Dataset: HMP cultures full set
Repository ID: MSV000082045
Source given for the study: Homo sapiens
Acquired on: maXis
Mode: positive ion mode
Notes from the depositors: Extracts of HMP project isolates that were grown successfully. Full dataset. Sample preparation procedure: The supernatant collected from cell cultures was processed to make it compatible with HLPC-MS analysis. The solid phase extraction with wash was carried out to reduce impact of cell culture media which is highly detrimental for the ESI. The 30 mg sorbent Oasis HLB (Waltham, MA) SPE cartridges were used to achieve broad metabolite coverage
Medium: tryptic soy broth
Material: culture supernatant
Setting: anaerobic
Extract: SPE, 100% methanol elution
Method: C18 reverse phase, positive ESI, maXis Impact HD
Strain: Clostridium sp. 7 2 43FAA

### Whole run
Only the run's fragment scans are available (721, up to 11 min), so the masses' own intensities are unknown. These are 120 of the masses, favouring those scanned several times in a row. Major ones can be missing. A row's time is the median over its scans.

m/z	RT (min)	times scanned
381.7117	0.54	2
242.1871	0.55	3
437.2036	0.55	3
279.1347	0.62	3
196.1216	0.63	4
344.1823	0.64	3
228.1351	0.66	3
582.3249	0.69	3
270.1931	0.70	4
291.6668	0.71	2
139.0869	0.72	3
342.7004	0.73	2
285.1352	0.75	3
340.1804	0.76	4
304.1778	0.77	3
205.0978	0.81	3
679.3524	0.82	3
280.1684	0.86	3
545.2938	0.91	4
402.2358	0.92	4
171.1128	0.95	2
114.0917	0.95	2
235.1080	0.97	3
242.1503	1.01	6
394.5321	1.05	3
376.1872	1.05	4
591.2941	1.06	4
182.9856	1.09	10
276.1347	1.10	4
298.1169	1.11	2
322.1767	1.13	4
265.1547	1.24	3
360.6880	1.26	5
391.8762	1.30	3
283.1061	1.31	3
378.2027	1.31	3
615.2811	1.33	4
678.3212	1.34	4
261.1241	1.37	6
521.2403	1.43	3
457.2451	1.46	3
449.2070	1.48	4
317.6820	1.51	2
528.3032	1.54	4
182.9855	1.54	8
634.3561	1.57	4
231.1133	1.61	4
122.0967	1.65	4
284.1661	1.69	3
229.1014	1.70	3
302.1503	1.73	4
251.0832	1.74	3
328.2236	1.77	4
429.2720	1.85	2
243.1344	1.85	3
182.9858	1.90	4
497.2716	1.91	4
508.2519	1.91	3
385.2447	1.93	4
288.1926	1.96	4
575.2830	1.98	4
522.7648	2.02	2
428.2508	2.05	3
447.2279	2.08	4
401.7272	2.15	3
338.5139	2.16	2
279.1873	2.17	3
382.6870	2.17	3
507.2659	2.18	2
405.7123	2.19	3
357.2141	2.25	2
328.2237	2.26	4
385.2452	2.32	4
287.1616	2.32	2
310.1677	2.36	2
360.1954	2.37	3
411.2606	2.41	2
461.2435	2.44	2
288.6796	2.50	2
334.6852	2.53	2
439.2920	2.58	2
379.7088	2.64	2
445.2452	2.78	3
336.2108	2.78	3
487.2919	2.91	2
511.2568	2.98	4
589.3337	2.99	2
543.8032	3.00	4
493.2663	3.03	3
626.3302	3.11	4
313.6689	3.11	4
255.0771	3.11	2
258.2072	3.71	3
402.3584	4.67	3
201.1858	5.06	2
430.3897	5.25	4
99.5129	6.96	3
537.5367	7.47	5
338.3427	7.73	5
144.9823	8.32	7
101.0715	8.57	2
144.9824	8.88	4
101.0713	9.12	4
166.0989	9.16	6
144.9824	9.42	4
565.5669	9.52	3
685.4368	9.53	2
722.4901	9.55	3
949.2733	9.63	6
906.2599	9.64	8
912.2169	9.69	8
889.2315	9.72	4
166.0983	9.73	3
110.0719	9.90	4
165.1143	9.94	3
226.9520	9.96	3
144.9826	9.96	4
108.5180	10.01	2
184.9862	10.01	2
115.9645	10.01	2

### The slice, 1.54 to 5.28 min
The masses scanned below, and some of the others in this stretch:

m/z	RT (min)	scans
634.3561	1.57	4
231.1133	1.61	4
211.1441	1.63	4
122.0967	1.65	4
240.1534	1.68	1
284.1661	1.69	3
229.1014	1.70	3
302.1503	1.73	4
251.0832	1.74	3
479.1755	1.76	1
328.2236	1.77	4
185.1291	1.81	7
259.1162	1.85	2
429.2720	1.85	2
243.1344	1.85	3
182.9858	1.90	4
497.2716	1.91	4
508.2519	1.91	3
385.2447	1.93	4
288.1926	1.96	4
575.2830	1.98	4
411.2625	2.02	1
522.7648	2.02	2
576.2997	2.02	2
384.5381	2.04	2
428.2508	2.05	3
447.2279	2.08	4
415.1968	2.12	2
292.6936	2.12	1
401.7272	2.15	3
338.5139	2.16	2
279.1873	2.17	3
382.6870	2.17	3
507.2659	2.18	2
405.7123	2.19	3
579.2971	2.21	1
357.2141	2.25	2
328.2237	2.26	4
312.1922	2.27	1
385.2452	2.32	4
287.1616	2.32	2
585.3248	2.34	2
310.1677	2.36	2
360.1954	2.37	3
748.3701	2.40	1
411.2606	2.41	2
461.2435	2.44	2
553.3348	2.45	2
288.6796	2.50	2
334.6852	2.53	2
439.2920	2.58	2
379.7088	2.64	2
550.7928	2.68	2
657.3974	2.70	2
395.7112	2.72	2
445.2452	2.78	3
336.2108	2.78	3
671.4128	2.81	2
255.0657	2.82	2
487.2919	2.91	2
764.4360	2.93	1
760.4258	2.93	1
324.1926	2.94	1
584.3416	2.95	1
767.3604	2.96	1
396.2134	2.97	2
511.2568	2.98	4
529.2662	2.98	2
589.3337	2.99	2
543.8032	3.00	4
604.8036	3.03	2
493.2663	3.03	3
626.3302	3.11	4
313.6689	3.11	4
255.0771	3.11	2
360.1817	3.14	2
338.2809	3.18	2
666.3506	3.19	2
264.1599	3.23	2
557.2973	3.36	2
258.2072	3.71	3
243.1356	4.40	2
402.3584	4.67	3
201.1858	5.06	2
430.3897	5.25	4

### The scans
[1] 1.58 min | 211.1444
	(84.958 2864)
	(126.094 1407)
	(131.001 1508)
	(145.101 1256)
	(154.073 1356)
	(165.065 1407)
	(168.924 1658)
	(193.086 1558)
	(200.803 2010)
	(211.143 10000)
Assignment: Best ion formula, uncertain: C11H19N2O2+.

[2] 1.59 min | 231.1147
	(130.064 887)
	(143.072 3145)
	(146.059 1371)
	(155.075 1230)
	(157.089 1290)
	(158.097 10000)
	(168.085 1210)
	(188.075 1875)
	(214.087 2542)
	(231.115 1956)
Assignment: Tentative: Tetrahydroharman-3-carboxylic acid (C13H14N2O2, [M+H]+), CC1NC(C(=O)O)Cc2c1[nH]c1ccccc21, or a close isomer. Compound class: Harmala alkaloids.

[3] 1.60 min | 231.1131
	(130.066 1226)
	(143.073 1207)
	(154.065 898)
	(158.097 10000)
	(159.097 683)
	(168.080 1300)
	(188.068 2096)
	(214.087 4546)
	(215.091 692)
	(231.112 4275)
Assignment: Neutral losses: NH3 to 214.087. Composition C13H15N2O2+; not identified further. This scan alone may not settle the call.

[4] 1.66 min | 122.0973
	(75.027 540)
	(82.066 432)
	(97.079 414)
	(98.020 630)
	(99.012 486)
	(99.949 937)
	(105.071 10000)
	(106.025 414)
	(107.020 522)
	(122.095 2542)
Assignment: Neutral losses: NH3 to 105.071. Composition C8H12N+; not identified further. This scan alone may not settle the call. Estimated probability 0.94.

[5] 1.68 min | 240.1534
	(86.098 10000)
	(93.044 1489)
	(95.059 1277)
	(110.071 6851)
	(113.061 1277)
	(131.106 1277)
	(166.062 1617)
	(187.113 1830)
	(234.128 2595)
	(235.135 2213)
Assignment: No confident formula. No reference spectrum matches.

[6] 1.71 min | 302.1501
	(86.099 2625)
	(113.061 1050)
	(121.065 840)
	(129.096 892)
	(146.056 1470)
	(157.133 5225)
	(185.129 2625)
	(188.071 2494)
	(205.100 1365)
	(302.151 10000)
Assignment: Composition C16H20N3O3+; not identified further. This scan alone may not settle the call.

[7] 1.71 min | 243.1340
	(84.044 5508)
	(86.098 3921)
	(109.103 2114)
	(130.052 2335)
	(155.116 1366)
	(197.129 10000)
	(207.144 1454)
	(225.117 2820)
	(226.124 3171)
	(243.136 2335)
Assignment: Ion C11H19N2O4+, likely [M+H]+ of C11H18N2O4; structure open. Estimated probability 0.91. Likely class: Carboxylic acids and derivatives.
Candidates for C11H18N2O4 [M+H]+, with the chance of each: Pyroglutamylleucine, CC(C)CC(NC(=O)C1CCC(=O)N1)C(=O)O 0.44 | PyroglutamylIsoleucine, CCC(C)C(NC(=O)C1CCC(=O)N1)C(=O)O 0.14 | CCC(C)(CNC(=O)C1CCC(=O)N1)C(=O)O 0.04 | something else 0.38

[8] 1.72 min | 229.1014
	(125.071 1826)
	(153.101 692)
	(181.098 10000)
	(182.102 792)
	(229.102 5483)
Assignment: Neutral losses: CH4S to 181.098. Composition C10H17N2O2S+; not identified further. This scan alone may not settle the call.

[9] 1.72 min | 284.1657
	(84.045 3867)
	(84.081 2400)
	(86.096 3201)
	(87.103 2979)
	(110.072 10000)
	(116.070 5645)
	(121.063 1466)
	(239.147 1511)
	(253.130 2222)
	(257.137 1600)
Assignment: Best ion formula, uncertain: C18H22NO2+. This scan alone may not settle the call.

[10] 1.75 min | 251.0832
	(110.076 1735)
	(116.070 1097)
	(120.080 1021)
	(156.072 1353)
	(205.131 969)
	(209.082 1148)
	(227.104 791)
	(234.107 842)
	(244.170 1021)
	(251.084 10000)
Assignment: By mass alone: 120.080 C8H10N+. No confident formula. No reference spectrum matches.

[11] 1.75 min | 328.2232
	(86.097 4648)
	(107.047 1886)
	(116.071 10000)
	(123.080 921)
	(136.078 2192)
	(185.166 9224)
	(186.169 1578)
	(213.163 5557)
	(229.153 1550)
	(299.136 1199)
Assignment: Composition C16H30N3O4+; not identified further. This scan alone may not settle the call.

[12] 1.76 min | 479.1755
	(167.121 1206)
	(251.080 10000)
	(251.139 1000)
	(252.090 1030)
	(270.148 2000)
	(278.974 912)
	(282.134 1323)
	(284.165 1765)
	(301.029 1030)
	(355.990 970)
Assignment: Best ion formula, uncertain: C20H32N4NaO4S2+. This scan alone may not settle the call. Estimated probability 0.75.

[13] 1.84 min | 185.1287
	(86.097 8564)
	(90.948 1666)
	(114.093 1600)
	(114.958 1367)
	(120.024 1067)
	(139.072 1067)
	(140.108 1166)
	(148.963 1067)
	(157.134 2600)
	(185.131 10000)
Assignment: Neutral losses: CO to 157.134. By mass alone: 157.134 C8H17N2O+, 86.097 C5H12N+. No confident formula. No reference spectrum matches.

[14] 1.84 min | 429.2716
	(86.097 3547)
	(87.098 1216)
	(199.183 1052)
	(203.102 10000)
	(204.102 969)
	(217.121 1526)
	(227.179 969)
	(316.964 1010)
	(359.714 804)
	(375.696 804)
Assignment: Best ion formula, uncertain: C20H37N4O6+. Estimated probability 0.57.

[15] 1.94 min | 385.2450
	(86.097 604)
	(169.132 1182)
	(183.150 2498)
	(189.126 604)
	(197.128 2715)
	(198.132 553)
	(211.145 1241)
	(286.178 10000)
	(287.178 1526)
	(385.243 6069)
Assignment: Fragment formulas: 211.145 C11H19N2O2+, 197.128 C10H17N2O2+, 183.150 C10H19N2O+. Ion C18H33N4O5+, likely [M+H]+ of C18H32N4O5; structure open. Estimated probability 0.95. Likely class: Polypeptides.
Candidates for C18H32N4O5 [M+H]+, with the chance of each: CC(C)CC(NC(=O)C1CCCN1C(=O)C(N)C(C)C)C(=O)NCC(=O)O (in silico) 0.15 | CCC(C)C(NC(=O)C1CCCN1C(=O)C(N)C(C)C)C(=O)NCC(=O)O (in silico) 0.04 | something else 0.81

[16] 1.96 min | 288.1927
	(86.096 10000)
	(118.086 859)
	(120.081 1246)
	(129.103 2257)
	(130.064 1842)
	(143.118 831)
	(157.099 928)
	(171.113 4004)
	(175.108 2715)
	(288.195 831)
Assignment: Assigned ions: 171.113 C8H15N2O2+, 86.096 C5H12N+. Ion C13H26N3O4+, likely [M+H]+ of C13H25N3O4; structure open. Estimated probability 0.94. Likely class: Polypeptides.
Candidates for C13H25N3O4 [M+H]+, with the chance of each: Leu-Gly-Val, CC(C)CC(N)C(=O)NCC(=O)NC(C(=O)O)C(C)C 0.27 | Ile-Gly-Val, CCC(C)C(N)C(=O)NCC(=O)NC(C(=O)O)C(C)C 0.17 | something else 0.56

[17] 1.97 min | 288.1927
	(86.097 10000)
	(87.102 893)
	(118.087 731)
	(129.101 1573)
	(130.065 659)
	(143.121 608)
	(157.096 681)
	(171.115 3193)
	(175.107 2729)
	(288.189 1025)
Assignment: Fragment formulas: 175.107 C7H15N2O3+, 86.097 C5H12N+. Ion C13H26N3O4+, likely [M+H]+ of C13H25N3O4; structure open. Estimated probability 0.97.
Candidates for C13H25N3O4 [M+H]+, with the chance of each: Gly-Val-Leu, CC(C)CC(NC(=O)C(NC(=O)CN)C(C)C)C(=O)O 0.10 | Gly-Leu-Val, CC(C)CC(NC(=O)CN)C(=O)NC(C(=O)O)C(C)C 0.08 | Leu-Gly-Val, CC(C)CC(N)C(=O)NCC(=O)NC(C(=O)O)C(C)C 0.07 | Gly-Ile-Val, CCC(C)C(NC(=O)CN)C(=O)NC(C(=O)O)C(C)C 0.06 | Gly-Val-Ile, CCC(C)C(NC(=O)C(NC(=O)CN)C(C)C)C(=O)O 0.05 | something else 0.64

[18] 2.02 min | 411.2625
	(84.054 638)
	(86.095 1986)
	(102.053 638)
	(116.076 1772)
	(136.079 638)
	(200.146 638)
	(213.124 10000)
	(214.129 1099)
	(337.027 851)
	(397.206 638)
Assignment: Tentatively CC(C)C(N)C(=O)NC(C(=O)N1CCCC1C(=O)N1CCCC1C(=O)O)C(C)C or a related isomer (C20H34N4O5, [M+H]+). Estimated probability 0.54. Likely class: Polypeptides. This scan alone may not settle the call.

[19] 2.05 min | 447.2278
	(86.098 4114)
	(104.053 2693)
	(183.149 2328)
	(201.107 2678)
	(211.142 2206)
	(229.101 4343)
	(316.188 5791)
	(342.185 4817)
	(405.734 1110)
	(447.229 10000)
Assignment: Ion C19H35N4O6S+, likely [M+H]+ of C19H34N4O6S; structure open. Estimated probability 0.93.
Candidates for C19H34N4O6S [M+H]+, with the chance of each: CSCCC(N)C(=O)N1CCCC1C(=O)NC(CC(C)C)C(=O)NC(CO)C(=O)O (in silico) 0.08 | CCC(C)C(NC(=O)C1CCCN1C(=O)C(N)CCSC)C(=O)NC(CO)C(=O)O (in silico) 0.07 | something else 0.85

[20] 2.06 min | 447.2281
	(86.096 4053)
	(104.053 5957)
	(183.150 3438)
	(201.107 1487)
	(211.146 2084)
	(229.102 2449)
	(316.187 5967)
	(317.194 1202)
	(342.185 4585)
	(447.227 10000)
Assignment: Ion C19H35N4O6S+, likely [M+H]+ of C19H34N4O6S; structure open. Estimated probability 0.95.
Candidates for C19H34N4O6S [M+H]+, with the chance of each: CSCCC(N)C(=O)N1CCCC1C(=O)NC(CC(C)C)C(=O)NC(CO)C(=O)O (in silico) 0.08 | CCC(C)C(NC(=O)C1CCCN1C(=O)C(N)CCSC)C(=O)NC(CO)C(=O)O (in silico) 0.07 | something else 0.85

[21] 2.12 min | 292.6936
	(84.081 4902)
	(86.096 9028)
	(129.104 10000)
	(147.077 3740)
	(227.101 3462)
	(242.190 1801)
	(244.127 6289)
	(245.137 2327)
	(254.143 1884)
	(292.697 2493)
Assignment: By mass alone: 86.096 C5H12N+, 84.081 C5H10N+. No confident formula. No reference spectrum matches.

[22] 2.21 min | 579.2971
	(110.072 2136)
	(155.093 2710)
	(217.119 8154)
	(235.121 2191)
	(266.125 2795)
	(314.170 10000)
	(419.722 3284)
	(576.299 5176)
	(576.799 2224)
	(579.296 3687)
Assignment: No confident formula. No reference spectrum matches.

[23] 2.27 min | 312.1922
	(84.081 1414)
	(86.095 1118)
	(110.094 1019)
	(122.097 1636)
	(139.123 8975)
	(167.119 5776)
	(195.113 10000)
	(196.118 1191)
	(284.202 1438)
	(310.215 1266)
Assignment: By mass alone: 139.123 C8H15N2+, 122.097 C8H12N+, 86.095 C5H12N+, 84.081 C5H10N+. No confident formula. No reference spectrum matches.

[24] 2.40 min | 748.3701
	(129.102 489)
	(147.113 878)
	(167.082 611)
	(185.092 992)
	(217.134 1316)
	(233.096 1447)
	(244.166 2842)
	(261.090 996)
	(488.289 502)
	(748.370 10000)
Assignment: Assigned product ions: 244.166 C11H22N3O3+, 185.092 C8H13N2O3+, 167.082 C8H11N2O2+, 147.113 C6H15N2O2+, 129.102 C6H13N2O+. [M+H]+ of C35H53N7O9S; probably CSCCC(NC(=O)C(N)CCC(=O)O)C(=O)N1CCCC1C(=O)NC(Cc1ccccc1)C(=O)N1CCCC1C(=O)NC(CCCCN)C(=O)O or a near isomer. Estimated probability 0.75.

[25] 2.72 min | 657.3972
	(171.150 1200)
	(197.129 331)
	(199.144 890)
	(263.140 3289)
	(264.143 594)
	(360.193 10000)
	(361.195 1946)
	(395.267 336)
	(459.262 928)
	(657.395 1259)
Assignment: [M+H]+ of C34H52N6O7; probably CC(C)C(N)C(=O)NC(C(=O)NC(C(=O)N1CCCC1C(=O)N1CCCC1C(=O)NC(Cc1ccccc1)C(=O)O)C(C)C)C(C)C or a near isomer. Estimated probability 0.72.

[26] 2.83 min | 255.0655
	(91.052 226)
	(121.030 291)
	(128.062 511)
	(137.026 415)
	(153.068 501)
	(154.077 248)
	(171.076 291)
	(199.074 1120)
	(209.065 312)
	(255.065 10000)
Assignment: Ion C15H11O4+, likely [M+H]+ of C15H10O4; structure open.

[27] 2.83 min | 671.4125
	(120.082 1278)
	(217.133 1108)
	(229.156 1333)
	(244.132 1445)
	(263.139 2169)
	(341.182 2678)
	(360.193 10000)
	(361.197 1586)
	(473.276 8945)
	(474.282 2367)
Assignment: Ion C35H55N6O7+, likely [M+H]+ of C35H54N6O7; structure open. This scan alone may not settle the call. Estimated probability 0.73.
Candidates for C35H54N6O7 [M+H]+, with the chance of each: CC(C)CC(NC(=O)C(Cc1ccccc1)NC(=O)C1CCCN1C(=O)C1CCCN1C(=O)C(NC(=O)C(N)C(C)C)C(C)C)C(=O)O 0.21 | something else 0.79

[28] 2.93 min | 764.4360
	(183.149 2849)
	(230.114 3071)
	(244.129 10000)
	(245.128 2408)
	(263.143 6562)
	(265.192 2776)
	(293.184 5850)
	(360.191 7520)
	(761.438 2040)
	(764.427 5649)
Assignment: No confident formula. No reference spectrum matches.

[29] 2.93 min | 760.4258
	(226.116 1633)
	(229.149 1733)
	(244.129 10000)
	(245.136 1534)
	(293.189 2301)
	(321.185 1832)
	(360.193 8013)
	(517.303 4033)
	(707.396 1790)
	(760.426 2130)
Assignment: No confident formula. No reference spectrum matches.

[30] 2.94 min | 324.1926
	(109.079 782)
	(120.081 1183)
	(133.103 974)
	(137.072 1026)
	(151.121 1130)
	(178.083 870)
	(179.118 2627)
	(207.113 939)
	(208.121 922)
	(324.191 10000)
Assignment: Composition C16H26N3O4+; not identified further. This scan alone may not settle the call.

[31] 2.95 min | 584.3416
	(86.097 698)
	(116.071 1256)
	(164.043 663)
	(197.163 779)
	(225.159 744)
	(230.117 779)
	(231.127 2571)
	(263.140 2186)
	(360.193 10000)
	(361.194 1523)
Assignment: Best ion formula, uncertain: C31H46N5O6+. This scan alone may not settle the call. Estimated probability 0.54.

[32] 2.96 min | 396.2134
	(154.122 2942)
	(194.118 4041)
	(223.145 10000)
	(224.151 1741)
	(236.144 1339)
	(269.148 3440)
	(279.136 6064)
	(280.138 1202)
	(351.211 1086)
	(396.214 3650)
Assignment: Ion C19H30N3O6+, likely [M+H]+ of C19H29N3O6; structure open. Estimated probability 0.74. Likely class: Carboxylic acids and derivatives.

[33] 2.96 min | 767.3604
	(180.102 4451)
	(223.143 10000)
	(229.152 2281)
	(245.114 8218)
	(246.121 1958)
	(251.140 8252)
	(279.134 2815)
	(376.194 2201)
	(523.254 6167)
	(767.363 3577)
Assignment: Fragment formulas: 251.140 C13H19N2O3+, 245.114 C11H13N6O+, 223.143 C12H19N2O2+, 180.102 C10H14NO2+. Best ion formula, uncertain: C38H51N6O11+. Estimated probability 0.65.

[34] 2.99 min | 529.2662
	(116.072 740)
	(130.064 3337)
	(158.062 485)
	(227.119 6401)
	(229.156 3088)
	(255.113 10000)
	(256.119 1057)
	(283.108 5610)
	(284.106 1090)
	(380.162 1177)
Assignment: Best ion formula, uncertain: C27H37N4O7+. Another ion of the same compound would help confirm this. Estimated probability 0.88.

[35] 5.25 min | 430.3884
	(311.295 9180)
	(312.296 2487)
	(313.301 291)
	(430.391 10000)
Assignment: Composition C25H52NO4+; not identified further. This scan alone may not settle the call. Estimated probability 0.94.
Candidates for C25H52NO4 [M]+, with the chance of each: bis(2-hydroxyethyl)-methyl-(2-octadecanoyloxyethyl)azanium, CCCCCCCCCCCCCCCCCC(=O)OCC[N+](C)(CCO)CCO 0.32 | something else 0.68

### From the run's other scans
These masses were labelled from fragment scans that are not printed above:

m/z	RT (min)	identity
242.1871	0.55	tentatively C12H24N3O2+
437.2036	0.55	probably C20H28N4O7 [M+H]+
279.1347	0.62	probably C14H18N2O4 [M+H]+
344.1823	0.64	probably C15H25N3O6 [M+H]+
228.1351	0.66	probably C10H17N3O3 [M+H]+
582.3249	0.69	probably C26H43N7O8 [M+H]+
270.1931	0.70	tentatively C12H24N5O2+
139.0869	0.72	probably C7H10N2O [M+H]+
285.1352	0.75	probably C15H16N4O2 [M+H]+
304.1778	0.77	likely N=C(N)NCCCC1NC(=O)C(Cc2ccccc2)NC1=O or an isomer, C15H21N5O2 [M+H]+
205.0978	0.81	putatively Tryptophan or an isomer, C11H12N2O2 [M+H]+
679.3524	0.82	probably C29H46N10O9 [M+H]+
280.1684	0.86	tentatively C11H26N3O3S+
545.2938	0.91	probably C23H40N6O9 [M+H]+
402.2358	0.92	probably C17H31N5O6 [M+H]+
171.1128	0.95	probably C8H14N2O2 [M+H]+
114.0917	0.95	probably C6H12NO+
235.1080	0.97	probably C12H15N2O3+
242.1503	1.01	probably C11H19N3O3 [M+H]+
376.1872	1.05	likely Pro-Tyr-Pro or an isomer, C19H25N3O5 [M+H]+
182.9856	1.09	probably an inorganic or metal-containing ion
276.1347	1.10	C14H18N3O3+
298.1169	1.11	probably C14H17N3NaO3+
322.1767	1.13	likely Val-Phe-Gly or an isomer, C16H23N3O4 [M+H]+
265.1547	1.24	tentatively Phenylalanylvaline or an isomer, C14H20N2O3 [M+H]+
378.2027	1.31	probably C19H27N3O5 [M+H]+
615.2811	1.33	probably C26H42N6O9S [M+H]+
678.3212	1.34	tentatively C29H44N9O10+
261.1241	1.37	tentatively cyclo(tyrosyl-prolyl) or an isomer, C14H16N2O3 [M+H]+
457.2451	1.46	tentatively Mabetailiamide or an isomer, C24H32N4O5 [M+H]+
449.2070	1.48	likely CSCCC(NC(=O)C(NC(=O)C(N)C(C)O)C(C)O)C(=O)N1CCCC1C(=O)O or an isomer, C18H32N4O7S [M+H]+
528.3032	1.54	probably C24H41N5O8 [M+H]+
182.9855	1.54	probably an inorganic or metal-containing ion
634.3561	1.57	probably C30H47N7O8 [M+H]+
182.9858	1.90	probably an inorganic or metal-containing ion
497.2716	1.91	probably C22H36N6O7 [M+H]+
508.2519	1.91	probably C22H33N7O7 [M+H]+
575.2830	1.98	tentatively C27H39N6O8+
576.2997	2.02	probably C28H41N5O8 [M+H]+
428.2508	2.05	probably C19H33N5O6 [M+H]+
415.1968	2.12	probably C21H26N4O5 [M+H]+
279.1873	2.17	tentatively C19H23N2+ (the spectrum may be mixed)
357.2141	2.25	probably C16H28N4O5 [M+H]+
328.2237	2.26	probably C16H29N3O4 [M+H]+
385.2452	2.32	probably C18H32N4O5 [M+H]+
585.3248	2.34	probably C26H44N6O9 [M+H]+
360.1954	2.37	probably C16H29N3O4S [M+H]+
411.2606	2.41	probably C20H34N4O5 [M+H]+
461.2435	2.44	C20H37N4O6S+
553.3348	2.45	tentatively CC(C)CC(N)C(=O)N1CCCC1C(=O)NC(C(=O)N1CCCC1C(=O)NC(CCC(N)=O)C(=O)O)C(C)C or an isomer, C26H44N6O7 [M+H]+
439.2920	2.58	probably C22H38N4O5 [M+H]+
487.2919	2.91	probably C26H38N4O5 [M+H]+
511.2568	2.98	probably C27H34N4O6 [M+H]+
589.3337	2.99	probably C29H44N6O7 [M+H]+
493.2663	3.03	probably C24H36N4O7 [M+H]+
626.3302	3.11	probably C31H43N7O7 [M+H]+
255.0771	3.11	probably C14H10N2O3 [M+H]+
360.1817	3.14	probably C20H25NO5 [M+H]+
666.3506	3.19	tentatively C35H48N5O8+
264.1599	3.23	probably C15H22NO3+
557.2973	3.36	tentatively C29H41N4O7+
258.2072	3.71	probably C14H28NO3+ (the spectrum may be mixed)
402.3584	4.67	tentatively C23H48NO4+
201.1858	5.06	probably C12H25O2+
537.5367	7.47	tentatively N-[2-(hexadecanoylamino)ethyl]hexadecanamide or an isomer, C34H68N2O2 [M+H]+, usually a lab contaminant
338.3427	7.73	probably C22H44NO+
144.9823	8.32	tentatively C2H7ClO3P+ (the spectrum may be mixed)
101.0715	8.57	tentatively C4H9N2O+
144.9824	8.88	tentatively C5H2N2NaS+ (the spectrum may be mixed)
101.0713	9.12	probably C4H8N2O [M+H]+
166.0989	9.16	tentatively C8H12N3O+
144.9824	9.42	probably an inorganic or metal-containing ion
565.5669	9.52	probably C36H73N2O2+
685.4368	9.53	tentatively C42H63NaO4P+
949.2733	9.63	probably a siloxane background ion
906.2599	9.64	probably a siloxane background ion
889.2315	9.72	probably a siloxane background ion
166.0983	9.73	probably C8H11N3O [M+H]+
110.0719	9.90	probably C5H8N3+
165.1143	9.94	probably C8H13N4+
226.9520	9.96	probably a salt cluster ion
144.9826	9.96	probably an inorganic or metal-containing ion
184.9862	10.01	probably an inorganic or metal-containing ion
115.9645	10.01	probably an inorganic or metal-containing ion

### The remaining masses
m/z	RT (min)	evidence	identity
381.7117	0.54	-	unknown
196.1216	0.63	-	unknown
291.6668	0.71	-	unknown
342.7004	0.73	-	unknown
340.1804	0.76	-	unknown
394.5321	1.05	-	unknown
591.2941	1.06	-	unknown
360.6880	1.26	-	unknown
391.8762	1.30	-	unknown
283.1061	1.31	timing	probably [M+Na]+ of the molecule that gives 261.1241 (tentatively cyclo(tyrosyl-prolyl) or an isomer)
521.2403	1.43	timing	probably [2M+H]+ of the molecule that gives 261.1241 (tentatively cyclo(tyrosyl-prolyl) or an isomer)
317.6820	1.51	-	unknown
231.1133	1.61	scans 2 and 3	tentatively Tetrahydroharman-3-carboxylic acid or an isomer, C13H14N2O2 [M+H]+
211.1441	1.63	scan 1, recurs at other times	tentatively C11H19N2O2+ (perhaps background, or a peak's tail)
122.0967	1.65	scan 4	probably C8H12N+
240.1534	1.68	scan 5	unknown
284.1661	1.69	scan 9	tentatively C18H22NO2+
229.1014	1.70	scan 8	probably C10H17N2O2S+
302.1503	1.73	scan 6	probably C16H20N3O3+
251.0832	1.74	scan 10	unknown
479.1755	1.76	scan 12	tentatively C20H32N4NaO4S2+
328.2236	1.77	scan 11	probably C16H30N3O4+
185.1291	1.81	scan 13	unknown
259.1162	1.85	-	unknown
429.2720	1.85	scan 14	tentatively C20H37N4O6+
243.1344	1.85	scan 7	probably C11H18N2O4 [M+H]+
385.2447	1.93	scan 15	probably C18H32N4O5 [M+H]+
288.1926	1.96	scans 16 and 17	probably C13H25N3O4 [M+H]+
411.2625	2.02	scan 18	tentatively CC(C)C(N)C(=O)NC(C(=O)N1CCCC1C(=O)N1CCCC1C(=O)O)C(C)C or an isomer, C20H34N4O5 [M+H]+
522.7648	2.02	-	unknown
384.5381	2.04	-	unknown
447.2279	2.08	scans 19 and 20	probably C19H34N4O6S [M+H]+
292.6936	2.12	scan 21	unknown
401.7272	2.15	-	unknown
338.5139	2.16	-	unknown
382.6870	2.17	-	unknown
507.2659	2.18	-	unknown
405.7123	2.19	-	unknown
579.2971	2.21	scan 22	unknown
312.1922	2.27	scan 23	unknown
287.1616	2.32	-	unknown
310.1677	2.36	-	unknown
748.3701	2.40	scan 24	likely CSCCC(NC(=O)C(N)CCC(=O)O)C(=O)N1CCCC1C(=O)NC(Cc1ccccc1)C(=O)N1CCCC1C(=O)NC(CCCCN)C(=O)O or an isomer, C35H53N7O9S [M+H]+
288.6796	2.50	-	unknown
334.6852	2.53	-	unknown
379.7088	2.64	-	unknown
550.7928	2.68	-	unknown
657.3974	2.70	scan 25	likely CC(C)C(N)C(=O)NC(C(=O)NC(C(=O)N1CCCC1C(=O)N1CCCC1C(=O)NC(Cc1ccccc1)C(=O)O)C(C)C)C(C)C or an isomer, C34H52N6O7 [M+H]+
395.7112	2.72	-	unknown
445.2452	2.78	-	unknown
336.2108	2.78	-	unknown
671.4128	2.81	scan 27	probably C35H54N6O7 [M+H]+
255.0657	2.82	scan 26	probably C15H10O4 [M+H]+
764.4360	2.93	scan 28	unknown
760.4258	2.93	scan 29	unknown
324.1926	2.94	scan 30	probably C16H26N3O4+
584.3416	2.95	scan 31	tentatively C31H46N5O6+
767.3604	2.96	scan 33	tentatively C38H51N6O11+
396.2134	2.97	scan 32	probably C19H29N3O6 [M+H]+
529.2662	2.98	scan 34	tentatively C27H37N4O7+
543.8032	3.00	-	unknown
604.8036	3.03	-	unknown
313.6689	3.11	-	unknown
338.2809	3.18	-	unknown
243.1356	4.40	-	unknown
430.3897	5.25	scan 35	probably C25H52NO4+
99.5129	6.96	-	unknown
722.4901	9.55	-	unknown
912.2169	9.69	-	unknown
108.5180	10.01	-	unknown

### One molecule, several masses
- At 1.37 min, 3 masses probably come from one molecule, tentatively cyclo(tyrosyl-prolyl) or an isomer (C14H16N2O3): 261.1241 [M+H]+, 283.1061 [M+Na]+ and 521.2403 [2M+H]+.